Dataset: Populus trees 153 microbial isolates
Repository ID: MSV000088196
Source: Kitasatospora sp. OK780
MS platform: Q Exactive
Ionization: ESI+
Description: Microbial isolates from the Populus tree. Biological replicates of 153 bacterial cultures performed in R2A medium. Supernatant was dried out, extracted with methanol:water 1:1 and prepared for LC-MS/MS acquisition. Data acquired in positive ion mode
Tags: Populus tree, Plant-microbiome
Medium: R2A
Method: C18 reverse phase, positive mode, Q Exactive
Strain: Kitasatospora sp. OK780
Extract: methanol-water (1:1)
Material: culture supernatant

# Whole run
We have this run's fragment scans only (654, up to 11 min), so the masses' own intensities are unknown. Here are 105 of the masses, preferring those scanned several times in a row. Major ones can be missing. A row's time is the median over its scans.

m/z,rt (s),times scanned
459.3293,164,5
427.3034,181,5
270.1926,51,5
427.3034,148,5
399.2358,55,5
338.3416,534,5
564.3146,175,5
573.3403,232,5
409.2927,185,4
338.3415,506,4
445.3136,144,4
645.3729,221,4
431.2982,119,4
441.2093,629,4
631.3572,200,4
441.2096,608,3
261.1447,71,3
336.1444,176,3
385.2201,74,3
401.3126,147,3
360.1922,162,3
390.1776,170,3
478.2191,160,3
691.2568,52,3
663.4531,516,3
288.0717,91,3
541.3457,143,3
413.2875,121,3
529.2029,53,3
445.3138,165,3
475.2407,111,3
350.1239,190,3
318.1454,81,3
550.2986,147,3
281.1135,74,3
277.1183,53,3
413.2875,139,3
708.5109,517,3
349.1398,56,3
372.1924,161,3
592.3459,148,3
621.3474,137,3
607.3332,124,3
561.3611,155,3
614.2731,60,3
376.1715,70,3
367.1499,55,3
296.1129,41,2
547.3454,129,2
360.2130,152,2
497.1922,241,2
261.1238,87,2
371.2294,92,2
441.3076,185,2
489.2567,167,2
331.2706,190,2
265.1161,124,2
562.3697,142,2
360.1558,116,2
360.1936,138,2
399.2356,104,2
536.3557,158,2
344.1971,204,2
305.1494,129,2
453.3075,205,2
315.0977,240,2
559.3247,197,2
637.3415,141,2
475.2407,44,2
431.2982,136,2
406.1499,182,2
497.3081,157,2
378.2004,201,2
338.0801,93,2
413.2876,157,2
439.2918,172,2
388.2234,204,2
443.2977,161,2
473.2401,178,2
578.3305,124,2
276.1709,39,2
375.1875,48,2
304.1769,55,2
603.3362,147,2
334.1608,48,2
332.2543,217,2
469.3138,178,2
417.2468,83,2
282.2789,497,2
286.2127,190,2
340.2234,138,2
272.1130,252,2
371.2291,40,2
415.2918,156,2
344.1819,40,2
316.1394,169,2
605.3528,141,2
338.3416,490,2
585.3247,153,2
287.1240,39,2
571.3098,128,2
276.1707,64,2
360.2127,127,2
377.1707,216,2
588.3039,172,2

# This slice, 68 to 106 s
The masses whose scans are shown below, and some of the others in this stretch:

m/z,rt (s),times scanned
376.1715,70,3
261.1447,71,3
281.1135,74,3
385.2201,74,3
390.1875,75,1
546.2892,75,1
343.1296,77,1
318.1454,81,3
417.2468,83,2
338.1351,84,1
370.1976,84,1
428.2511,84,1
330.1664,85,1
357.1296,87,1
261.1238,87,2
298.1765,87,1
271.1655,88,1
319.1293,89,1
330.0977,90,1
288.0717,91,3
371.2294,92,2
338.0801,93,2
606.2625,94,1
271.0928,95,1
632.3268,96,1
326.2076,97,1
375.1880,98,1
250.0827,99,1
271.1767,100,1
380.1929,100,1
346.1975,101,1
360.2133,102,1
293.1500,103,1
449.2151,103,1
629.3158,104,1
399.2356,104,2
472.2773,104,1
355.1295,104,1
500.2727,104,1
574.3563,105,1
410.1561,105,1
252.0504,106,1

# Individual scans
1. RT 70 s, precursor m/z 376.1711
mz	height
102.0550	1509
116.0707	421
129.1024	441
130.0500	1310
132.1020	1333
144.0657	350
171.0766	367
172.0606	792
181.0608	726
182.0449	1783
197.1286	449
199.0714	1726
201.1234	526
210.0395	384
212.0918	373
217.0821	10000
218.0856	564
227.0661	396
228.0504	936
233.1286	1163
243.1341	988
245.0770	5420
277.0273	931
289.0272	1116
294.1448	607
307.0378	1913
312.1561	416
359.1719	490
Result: Ion C15H26N3O8+, likely [M+H]+ of C15H25N3O8; structure open. Estimated probability 0.98.
Fragment ions:
312.1561 C14H22N3O5+ loss of CH2O2 + H2O
294.1448 C14H20N3O4+
245.0770 C9H13N2O6+
243.1341 C11H19N2O4+
233.1286 C13H17N2O2+
228.0504 C9H10NO6+
217.0821 C8H13N2O5+
201.1234 C9H17N2O3+
199.0714 C8H11N2O4+
197.1286 C10H17N2O2+
182.0449 C8H8NO4+
181.0608 C8H9N2O3+
172.0606 C7H10NO4+
132.1020 C6H14NO2+
130.0500 C5H8NO3+
116.0707 C5H10NO2+
102.0550 C4H8NO2+

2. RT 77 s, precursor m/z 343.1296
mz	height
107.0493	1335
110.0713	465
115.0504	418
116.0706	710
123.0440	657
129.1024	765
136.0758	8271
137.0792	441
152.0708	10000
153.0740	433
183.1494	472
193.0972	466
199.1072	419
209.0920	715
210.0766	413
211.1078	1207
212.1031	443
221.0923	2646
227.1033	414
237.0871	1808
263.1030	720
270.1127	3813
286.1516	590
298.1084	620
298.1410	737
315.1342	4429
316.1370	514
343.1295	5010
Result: Best ion formula, uncertain: C18H19N2O5+. Estimated probability 0.57.
Fragment ions:
343.1295 precursor
315.1342 C17H19N2O4+ loss of CO
298.1084 C17H16NO4+ loss of CH3NO
270.1127 C16H16NO3+ loss of C2H3NO2
263.1030 C13H15N2O4+ loss of C5H4O
237.0871 C11H13N2O4+
227.1033 C10H15N2O4+
221.0923 C11H13N2O3+
211.1078 C10H15N2O3+
210.0766 C10H12NO4+
209.0920 C10H13N2O3+
193.0972 C10H13N2O2+
152.0708 C8H10NO2+
136.0758 C8H10NO+
123.0440 C7H7O2+
116.0706 C5H10NO2+
115.0504 C4H7N2O2+
107.0493 C7H7O+
Ranked candidates for C18H18N2O5 [M+H]+:
O=C1NC(Cc2ccc(O)c(O)c2)C(=O)NC1Cc1ccc(O)cc1, p=0.15
other, p=0.85

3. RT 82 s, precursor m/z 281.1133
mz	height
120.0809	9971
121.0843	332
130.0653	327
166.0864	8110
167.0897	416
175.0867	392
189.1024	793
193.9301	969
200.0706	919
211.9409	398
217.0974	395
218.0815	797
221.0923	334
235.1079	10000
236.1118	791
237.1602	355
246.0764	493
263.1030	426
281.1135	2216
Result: [M+H]+ of C13H16N2O5. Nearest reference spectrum Asp-Phe, NC(CC(=O)O)C(O)=NC(Cc1ccccc1)C(=O)O; the fit is partial, so an isomer is as likely. Compound class: Carboxylic acids and derivatives.
Fragment ions:
281.1135 precursor
263.1030 C13H15N2O4+ loss of H2O
246.0764 C13H12NO4+ loss of H2O + NH3
235.1079 C12H15N2O3+ loss of CH2O2
221.0923 C11H13N2O3+ loss of C2H4O2
218.0815 C12H12NO3+ loss of CH5NO2
217.0974 C12H13N2O2+ loss of CH2O2 + H2O
200.0706 C12H10NO2+
189.1024 C11H13N2O+ loss of C2H4O4
175.0867 C10H11N2O+
166.0864 C9H12NO2+
130.0653 C9H8N+

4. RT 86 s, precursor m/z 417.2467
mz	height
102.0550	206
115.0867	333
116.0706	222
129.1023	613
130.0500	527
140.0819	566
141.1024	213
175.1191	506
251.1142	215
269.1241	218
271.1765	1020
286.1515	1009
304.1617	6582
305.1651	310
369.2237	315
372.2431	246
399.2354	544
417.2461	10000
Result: Best ion formula, uncertain: C17H33N6O6+. Estimated probability 0.76.
Fragment ions:
417.2461 precursor
399.2354 C17H31N6O5+ loss of H2O
369.2237 C16H29N6O4+ loss of CH4O2
304.1617 C11H22N5O5+
286.1515 C11H20N5O4+
271.1765 C12H23N4O3+
175.1191 C6H15N4O2+
140.0819 C6H10N3O+
130.0500 C5H8NO3+
115.0867 C5H11N2O+

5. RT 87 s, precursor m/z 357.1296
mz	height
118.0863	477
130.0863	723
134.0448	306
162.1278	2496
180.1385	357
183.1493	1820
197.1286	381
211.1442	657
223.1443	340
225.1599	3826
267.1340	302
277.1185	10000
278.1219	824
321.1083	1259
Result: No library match. Tentative formulas, best first: C15H21N2O8+ 0.70. Top candidate: [M+H]+ of C15H20N2O8. Assuming C15H21N2O8+: fragment formulas: 321.1083 C15H17N2O6+, 277.1185 C14H17N2O4+, 225.1599 C12H21N2O2+, 211.1442 C11H19N2O2+, 162.1278 C11H16N+, 130.0863 C6H12NO2+, 118.0863 C5H12NO2+. Neutral losses: 2 H2O to 321.1083.

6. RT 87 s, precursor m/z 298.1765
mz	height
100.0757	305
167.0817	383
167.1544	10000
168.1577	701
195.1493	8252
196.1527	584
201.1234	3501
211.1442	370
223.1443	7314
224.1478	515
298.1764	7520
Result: Best ion formula, uncertain: C14H24N3O4+. Estimated probability 0.52.
Fragment ions:
298.1764 precursor
223.1443 C12H19N2O2+ loss of C2H5NO2
201.1234 C9H17N2O3+ loss of C5H7NO
195.1493 C11H19N2O+
167.1544 C10H19N2+

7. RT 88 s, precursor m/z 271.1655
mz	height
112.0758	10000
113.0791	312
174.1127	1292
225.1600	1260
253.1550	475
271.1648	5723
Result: Ion C13H23N2O4+, likely [M+H]+ of C13H22N2O4; structure open. Estimated probability 0.98. Likely class: Carboxylic acids and derivatives.
Fragment ions:
271.1648 precursor
253.1550 C13H21N2O3+ loss of H2O
225.1600 C12H21N2O2+ loss of CH2O2
174.1127 C8H16NO3+ loss of C5H7NO
112.0758 C6H10NO+

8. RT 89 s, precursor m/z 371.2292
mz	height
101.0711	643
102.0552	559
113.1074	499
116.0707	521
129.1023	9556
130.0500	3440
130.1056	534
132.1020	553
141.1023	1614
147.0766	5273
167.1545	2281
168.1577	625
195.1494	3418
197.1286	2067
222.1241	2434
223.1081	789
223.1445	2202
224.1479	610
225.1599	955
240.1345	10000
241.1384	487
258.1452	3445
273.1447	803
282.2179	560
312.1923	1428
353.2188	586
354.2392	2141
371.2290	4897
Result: Composition C17H31N4O5+; not identified further. Estimated probability 1.00.
Fragment ions:
371.2290 precursor
353.2188 C17H29N4O4+ loss of H2O
312.1923 C15H26N3O4+ loss of C2H5NO
282.2179 C15H28N3O2+ loss of C2H3NO3
273.1447 C12H21N2O5+ loss of C5H10N2
258.1452 C11H20N3O4+
240.1345 C11H18N3O3+
225.1599 C12H21N2O2+
223.1445 C12H19N2O2+
223.1081 C11H15N2O3+
222.1241 C11H16N3O2+
197.1286 C10H17N2O2+
195.1494 C11H19N2O+
167.1545 C10H19N2+
147.0766 C5H11N2O3+
141.1023 C7H13N2O+
132.1020 C6H14NO2+
130.0500 C5H8NO3+
116.0707 C5H10NO2+
113.1074 C6H13N2+
102.0552 C4H8NO2+
101.0711 C4H9N2O+

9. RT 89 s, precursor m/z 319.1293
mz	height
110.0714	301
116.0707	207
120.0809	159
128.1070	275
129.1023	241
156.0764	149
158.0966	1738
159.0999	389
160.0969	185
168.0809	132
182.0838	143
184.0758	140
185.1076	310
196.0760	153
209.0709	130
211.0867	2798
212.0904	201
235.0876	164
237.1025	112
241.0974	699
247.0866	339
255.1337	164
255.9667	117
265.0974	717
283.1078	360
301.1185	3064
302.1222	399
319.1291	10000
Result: Best ion formula, uncertain: C16H19N2O5+. Estimated probability 0.65.
Fragment ions:
319.1291 precursor
301.1185 C16H17N2O4+ loss of H2O
283.1078 C16H15N2O3+ loss of 2 H2O
265.0974 C16H13N2O2+ loss of 3 H2O
247.0866 C16H11N2O+
241.0974 C14H13N2O2+ loss of C2H6O3
235.0876 C15H11N2O+
211.0867 C13H11N2O+
209.0709 C13H9N2O+
196.0760 C13H10NO+
185.1076 C12H13N2+
184.0758 C12H10NO+
168.0809 C12H10N+
160.0969 C7H14NO3+
158.0966 C11H12N+
128.1070 C7H14NO+
116.0707 C5H10NO2+

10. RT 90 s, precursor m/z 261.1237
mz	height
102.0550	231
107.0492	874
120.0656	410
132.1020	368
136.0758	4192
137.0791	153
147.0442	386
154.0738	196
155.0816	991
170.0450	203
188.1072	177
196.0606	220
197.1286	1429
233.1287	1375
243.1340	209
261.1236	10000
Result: cyclo(tyrosyl-prolyl), O=C1NC(Cc2ccc(O)cc2)C(=O)N2CCCC12 or a close isomer (C14H16N2O3, [M+H]+). Estimated probability 0.95. Likely class: Carboxylic acids and derivatives.
Fragment ions:
261.1236 precursor
233.1287 C13H17N2O2+ loss of CO
188.1072 C12H14NO+ loss of C2H3NO2
155.0816 C7H11N2O2+
147.0442 C9H7O2+
136.0758 C8H10NO+
107.0492 C7H7O+
102.0550 C4H8NO2+

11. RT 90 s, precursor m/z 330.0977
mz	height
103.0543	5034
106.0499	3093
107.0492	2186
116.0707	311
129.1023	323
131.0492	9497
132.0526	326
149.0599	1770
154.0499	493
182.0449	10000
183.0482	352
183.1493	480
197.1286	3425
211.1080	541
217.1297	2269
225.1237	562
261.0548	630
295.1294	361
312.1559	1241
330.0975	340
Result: Best ion formula, uncertain: C17H16NO6+. Estimated probability 0.70.
Fragment ions:
330.0975 precursor
182.0449 C8H8NO4+
154.0499 C7H8NO3+
149.0599 C9H9O2+
131.0492 C9H7O+
107.0492 C7H7O+
106.0499 C3H8NO3+
103.0543 C8H7+

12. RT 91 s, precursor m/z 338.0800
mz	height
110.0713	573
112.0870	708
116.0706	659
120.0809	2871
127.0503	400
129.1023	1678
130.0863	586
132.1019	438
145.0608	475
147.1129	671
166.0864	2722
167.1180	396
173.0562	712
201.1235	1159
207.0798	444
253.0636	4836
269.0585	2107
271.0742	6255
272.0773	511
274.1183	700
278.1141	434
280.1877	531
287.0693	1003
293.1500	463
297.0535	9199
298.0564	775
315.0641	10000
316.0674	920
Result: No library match. No formula scored well. By mass alone: 173.0562 C6H9N2O4+, 130.0863 C6H12NO2+, 116.0706 C5H10NO2+, 112.0870 C5H10N3+, 110.0713 C5H8N3+.

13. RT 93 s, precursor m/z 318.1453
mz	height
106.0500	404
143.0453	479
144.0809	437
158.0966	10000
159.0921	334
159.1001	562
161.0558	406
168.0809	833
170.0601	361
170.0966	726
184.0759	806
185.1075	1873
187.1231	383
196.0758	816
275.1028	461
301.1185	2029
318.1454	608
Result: Ion C16H20N3O4+, likely [M+H]+ of C16H19N3O4; structure open. Estimated probability 1.00. Likely class: Harmala alkaloids.
Fragment ions:
318.1454 precursor
301.1185 C16H17N2O4+ loss of NH3
275.1028 C14H15N2O4+ loss of C2H5N
196.0758 C13H10NO+
185.1075 C12H13N2+
184.0759 C12H10NO+
170.0966 C12H12N+
168.0809 C12H10N+
161.0558 C5H9N2O4+
158.0966 C11H12N+
144.0809 C10H10N+
143.0453 C5H7N2O3+
106.0500 C3H8NO3+
Ranked candidates for C16H19N3O4 [M+H]+:
CC1NC(C(=O)NC(CO)C(=O)O)Cc2c1[nH]c1ccccc21 (in silico), p=0.14
other, p=0.86

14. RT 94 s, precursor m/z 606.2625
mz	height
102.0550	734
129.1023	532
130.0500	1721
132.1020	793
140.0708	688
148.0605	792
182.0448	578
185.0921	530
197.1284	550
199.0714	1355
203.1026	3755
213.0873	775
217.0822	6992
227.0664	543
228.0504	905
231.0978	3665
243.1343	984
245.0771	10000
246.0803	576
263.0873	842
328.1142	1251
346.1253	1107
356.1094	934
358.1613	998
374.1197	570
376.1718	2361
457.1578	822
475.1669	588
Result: Ion C24H40N5O13+, likely [M+H]+ of C24H39N5O13; structure open. Estimated probability 0.96.
Fragment ions:
475.1669 C18H27N4O11+
457.1578 C18H25N4O10+
376.1718 C15H26N3O8+
374.1197 C14H20N3O9+
358.1613 C15H24N3O7+
356.1094 C14H18N3O8+
346.1253 C13H20N3O8+
328.1142 C13H18N3O7+
263.0873 C9H15N2O7+
245.0771 C9H13N2O6+
243.1343 C11H19N2O4+
231.0978 C9H15N2O5+
228.0504 C9H10NO6+
227.0664 C9H11N2O5+
217.0822 C8H13N2O5+
213.0873 C9H13N2O4+
203.1026 C8H15N2O4+
199.0714 C8H11N2O4+
197.1284 C10H17N2O2+
185.0921 C8H13N2O3+
182.0448 C8H8NO4+
148.0605 C5H10NO4+
140.0708 C7H10NO2+
132.1020 C6H14NO2+
130.0500 C5H8NO3+
102.0550 C4H8NO2+

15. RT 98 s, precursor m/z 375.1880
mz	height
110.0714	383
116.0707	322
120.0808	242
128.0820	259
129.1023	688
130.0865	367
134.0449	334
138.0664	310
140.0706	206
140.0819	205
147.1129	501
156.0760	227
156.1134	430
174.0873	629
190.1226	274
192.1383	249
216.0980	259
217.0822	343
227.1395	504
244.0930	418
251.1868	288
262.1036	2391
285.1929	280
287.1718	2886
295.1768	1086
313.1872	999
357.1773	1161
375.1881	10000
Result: Best ion formula, uncertain: C15H27N4O7+. Estimated probability 0.64.
Fragment ions:
375.1881 precursor
357.1773 C15H25N4O6+ loss of H2O
313.1872 C14H25N4O4+ loss of CH2O3
295.1768 C14H23N4O3+ loss of CH4O4
287.1718 C12H23N4O4+ loss of C3H4O3
285.1929 C13H25N4O3+ loss of C2H2O4
262.1036 C9H16N3O6+
251.1868 C13H23N4O+
244.0930 C9H14N3O5+
227.1395 C11H19N2O3+
217.0822 C8H13N2O5+
216.0980 C8H14N3O4+
192.1383 C12H18NO+
190.1226 C12H16NO+
174.0873 C6H12N3O3+
156.1134 C7H14N3O+
156.0760 C6H10N3O2+
147.1129 C6H15N2O2+
140.0819 C6H10N3O+
140.0706 C7H10NO2+
138.0664 C6H8N3O+
134.0449 C4H8NO4+
130.0865 C6H12NO2+
128.0820 C5H10N3O+
116.0707 C5H10NO2+
110.0714 C5H8N3+

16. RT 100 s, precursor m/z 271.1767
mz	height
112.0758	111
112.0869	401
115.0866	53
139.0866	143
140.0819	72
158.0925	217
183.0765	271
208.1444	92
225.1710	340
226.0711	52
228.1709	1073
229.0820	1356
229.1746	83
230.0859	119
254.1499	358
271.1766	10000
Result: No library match. No formula scored well. Neutral losses: NH3 to 254.1499, HNCO to 228.1709, CH2O2 to 225.1710. By mass alone: 158.0925 C6H12N3O2+, 140.0819 C6H10N3O+, 139.0866 C7H11N2O+, 112.0869 C5H10N3+, 112.0758 C6H10NO+.

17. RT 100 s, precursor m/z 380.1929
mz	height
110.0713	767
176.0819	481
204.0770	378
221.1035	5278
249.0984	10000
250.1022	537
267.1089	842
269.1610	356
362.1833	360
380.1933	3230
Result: Ion C17H26N5O5+, likely [M+H]+ of C17H25N5O5; structure open. Estimated probability 0.87. Likely class: Polypeptides.
Fragment ions:
380.1933 precursor
267.1089 C11H15N4O4+
249.0984 C11H13N4O3+
221.1035 C10H13N4O2+
176.0819 C9H10N3O+
110.0713 C5H8N3+

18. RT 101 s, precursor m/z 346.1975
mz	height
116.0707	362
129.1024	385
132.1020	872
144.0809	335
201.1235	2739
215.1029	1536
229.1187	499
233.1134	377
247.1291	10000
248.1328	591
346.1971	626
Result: Tentatively Ile-Asp-Val, CCC(C)C(N)C(=O)NC(CC(=O)O)C(=O)NC(C(=O)O)C(C)C or a related isomer (C15H27N3O6, [M+H]+). Estimated probability 0.51. Likely class: Polypeptides.
Fragment ions:
346.1971 precursor
247.1291 C10H19N2O5+ loss of C5H9NO
229.1187 C10H17N2O4+
215.1029 C9H15N2O4+
201.1235 C9H17N2O3+
132.1020 C6H14NO2+

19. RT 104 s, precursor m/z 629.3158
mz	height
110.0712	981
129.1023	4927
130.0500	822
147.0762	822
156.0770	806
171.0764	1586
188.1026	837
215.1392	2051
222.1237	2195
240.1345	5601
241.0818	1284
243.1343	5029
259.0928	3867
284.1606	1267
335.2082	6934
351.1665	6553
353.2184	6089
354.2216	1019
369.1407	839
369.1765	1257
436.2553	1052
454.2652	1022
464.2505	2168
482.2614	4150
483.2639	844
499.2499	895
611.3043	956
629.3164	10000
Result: Ion C27H45N6O11+, likely [M+H]+ of C27H44N6O11; structure open. Estimated probability 0.81.
Fragment ions:
629.3164 precursor
611.3043 C27H43N6O10+ loss of H2O
499.2499 C21H35N6O8+
335.2082 C17H27N4O3+
284.1606 C13H22N3O4+
259.0928 C10H15N2O6+
243.1343 C11H19N2O4+
241.0818 C10H13N2O5+
240.1345 C11H18N3O3+
222.1237 C11H16N3O2+
215.1392 C10H19N2O3+
188.1026 C7H14N3O3+
171.0764 C7H11N2O3+
156.0770 C6H10N3O2+
147.0762 C5H11N2O3+
130.0500 C5H8NO3+
110.0712 C5H8N3+

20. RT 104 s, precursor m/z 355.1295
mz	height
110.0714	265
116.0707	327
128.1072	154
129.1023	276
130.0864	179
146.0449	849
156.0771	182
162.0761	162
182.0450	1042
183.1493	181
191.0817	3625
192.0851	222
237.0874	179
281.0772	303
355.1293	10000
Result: Best ion formula, uncertain: C14H24N2NaO5S+. This ion alone may not settle the call. Estimated probability 0.52.
Fragment ions:
355.1293 precursor
237.0874 C11H13N2O4+
191.0817 C10H11N2O2+
183.1493 C10H19N2O+
182.0450 C8H8NO4+
162.0761 C6H12NO4+
146.0449 C5H8NO4+
130.0864 C6H12NO2+
128.1072 C7H14NO+
116.0707 C5H10NO2+

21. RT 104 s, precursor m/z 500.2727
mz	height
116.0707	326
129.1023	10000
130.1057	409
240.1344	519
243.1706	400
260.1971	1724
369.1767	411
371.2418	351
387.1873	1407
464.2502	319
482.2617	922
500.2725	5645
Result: Best ion formula, uncertain: C22H38N5O8+. Estimated probability 0.53.
Fragment ions:
500.2725 precursor
482.2617 C22H36N5O7+ loss of H2O
387.1873 C16H27N4O7+
369.1767 C16H25N4O6+
260.1971 C12H26N3O3+
243.1706 C12H23N2O3+
240.1344 C11H18N3O3+

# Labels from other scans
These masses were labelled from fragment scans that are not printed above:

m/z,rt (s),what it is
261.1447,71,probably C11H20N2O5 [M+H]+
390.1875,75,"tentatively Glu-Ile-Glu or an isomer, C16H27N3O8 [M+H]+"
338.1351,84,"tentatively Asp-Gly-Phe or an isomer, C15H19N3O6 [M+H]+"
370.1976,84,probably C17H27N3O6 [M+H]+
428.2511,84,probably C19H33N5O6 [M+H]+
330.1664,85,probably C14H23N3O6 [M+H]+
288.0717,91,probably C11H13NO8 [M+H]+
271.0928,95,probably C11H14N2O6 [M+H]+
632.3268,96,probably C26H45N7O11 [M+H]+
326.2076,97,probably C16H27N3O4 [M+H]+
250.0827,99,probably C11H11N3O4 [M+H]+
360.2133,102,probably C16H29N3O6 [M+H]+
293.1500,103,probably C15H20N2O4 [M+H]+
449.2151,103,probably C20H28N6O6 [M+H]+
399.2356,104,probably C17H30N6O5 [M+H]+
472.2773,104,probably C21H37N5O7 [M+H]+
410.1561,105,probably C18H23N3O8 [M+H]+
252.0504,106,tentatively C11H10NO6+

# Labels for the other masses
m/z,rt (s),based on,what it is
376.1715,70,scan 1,probably C15H25N3O8 [M+H]+
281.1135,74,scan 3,"tentatively Asp-Phe or an isomer, C13H16N2O5 [M+H]+"
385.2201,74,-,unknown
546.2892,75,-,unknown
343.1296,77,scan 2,tentatively C18H19N2O5+
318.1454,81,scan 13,probably C16H19N3O4 [M+H]+
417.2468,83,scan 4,tentatively C17H33N6O6+
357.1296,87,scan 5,unknown
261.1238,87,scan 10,"cyclo(tyrosyl-prolyl) or an isomer, C14H16N2O3 [M+H]+"
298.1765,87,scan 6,tentatively C14H24N3O4+
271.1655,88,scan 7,probably C13H22N2O4 [M+H]+
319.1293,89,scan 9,tentatively C16H19N2O5+
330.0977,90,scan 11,tentatively C17H16NO6+
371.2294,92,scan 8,C17H31N4O5+
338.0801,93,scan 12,unknown
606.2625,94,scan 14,probably C24H39N5O13 [M+H]+
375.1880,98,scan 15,tentatively C15H27N4O7+
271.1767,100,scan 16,unknown
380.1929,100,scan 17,probably C17H25N5O5 [M+H]+
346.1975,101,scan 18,"tentatively Ile-Asp-Val or an isomer, C15H27N3O6 [M+H]+"
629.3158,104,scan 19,probably C27H44N6O11 [M+H]+
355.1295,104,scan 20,tentatively C14H24N2NaO5S+
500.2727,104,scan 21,tentatively C22H38N5O8+
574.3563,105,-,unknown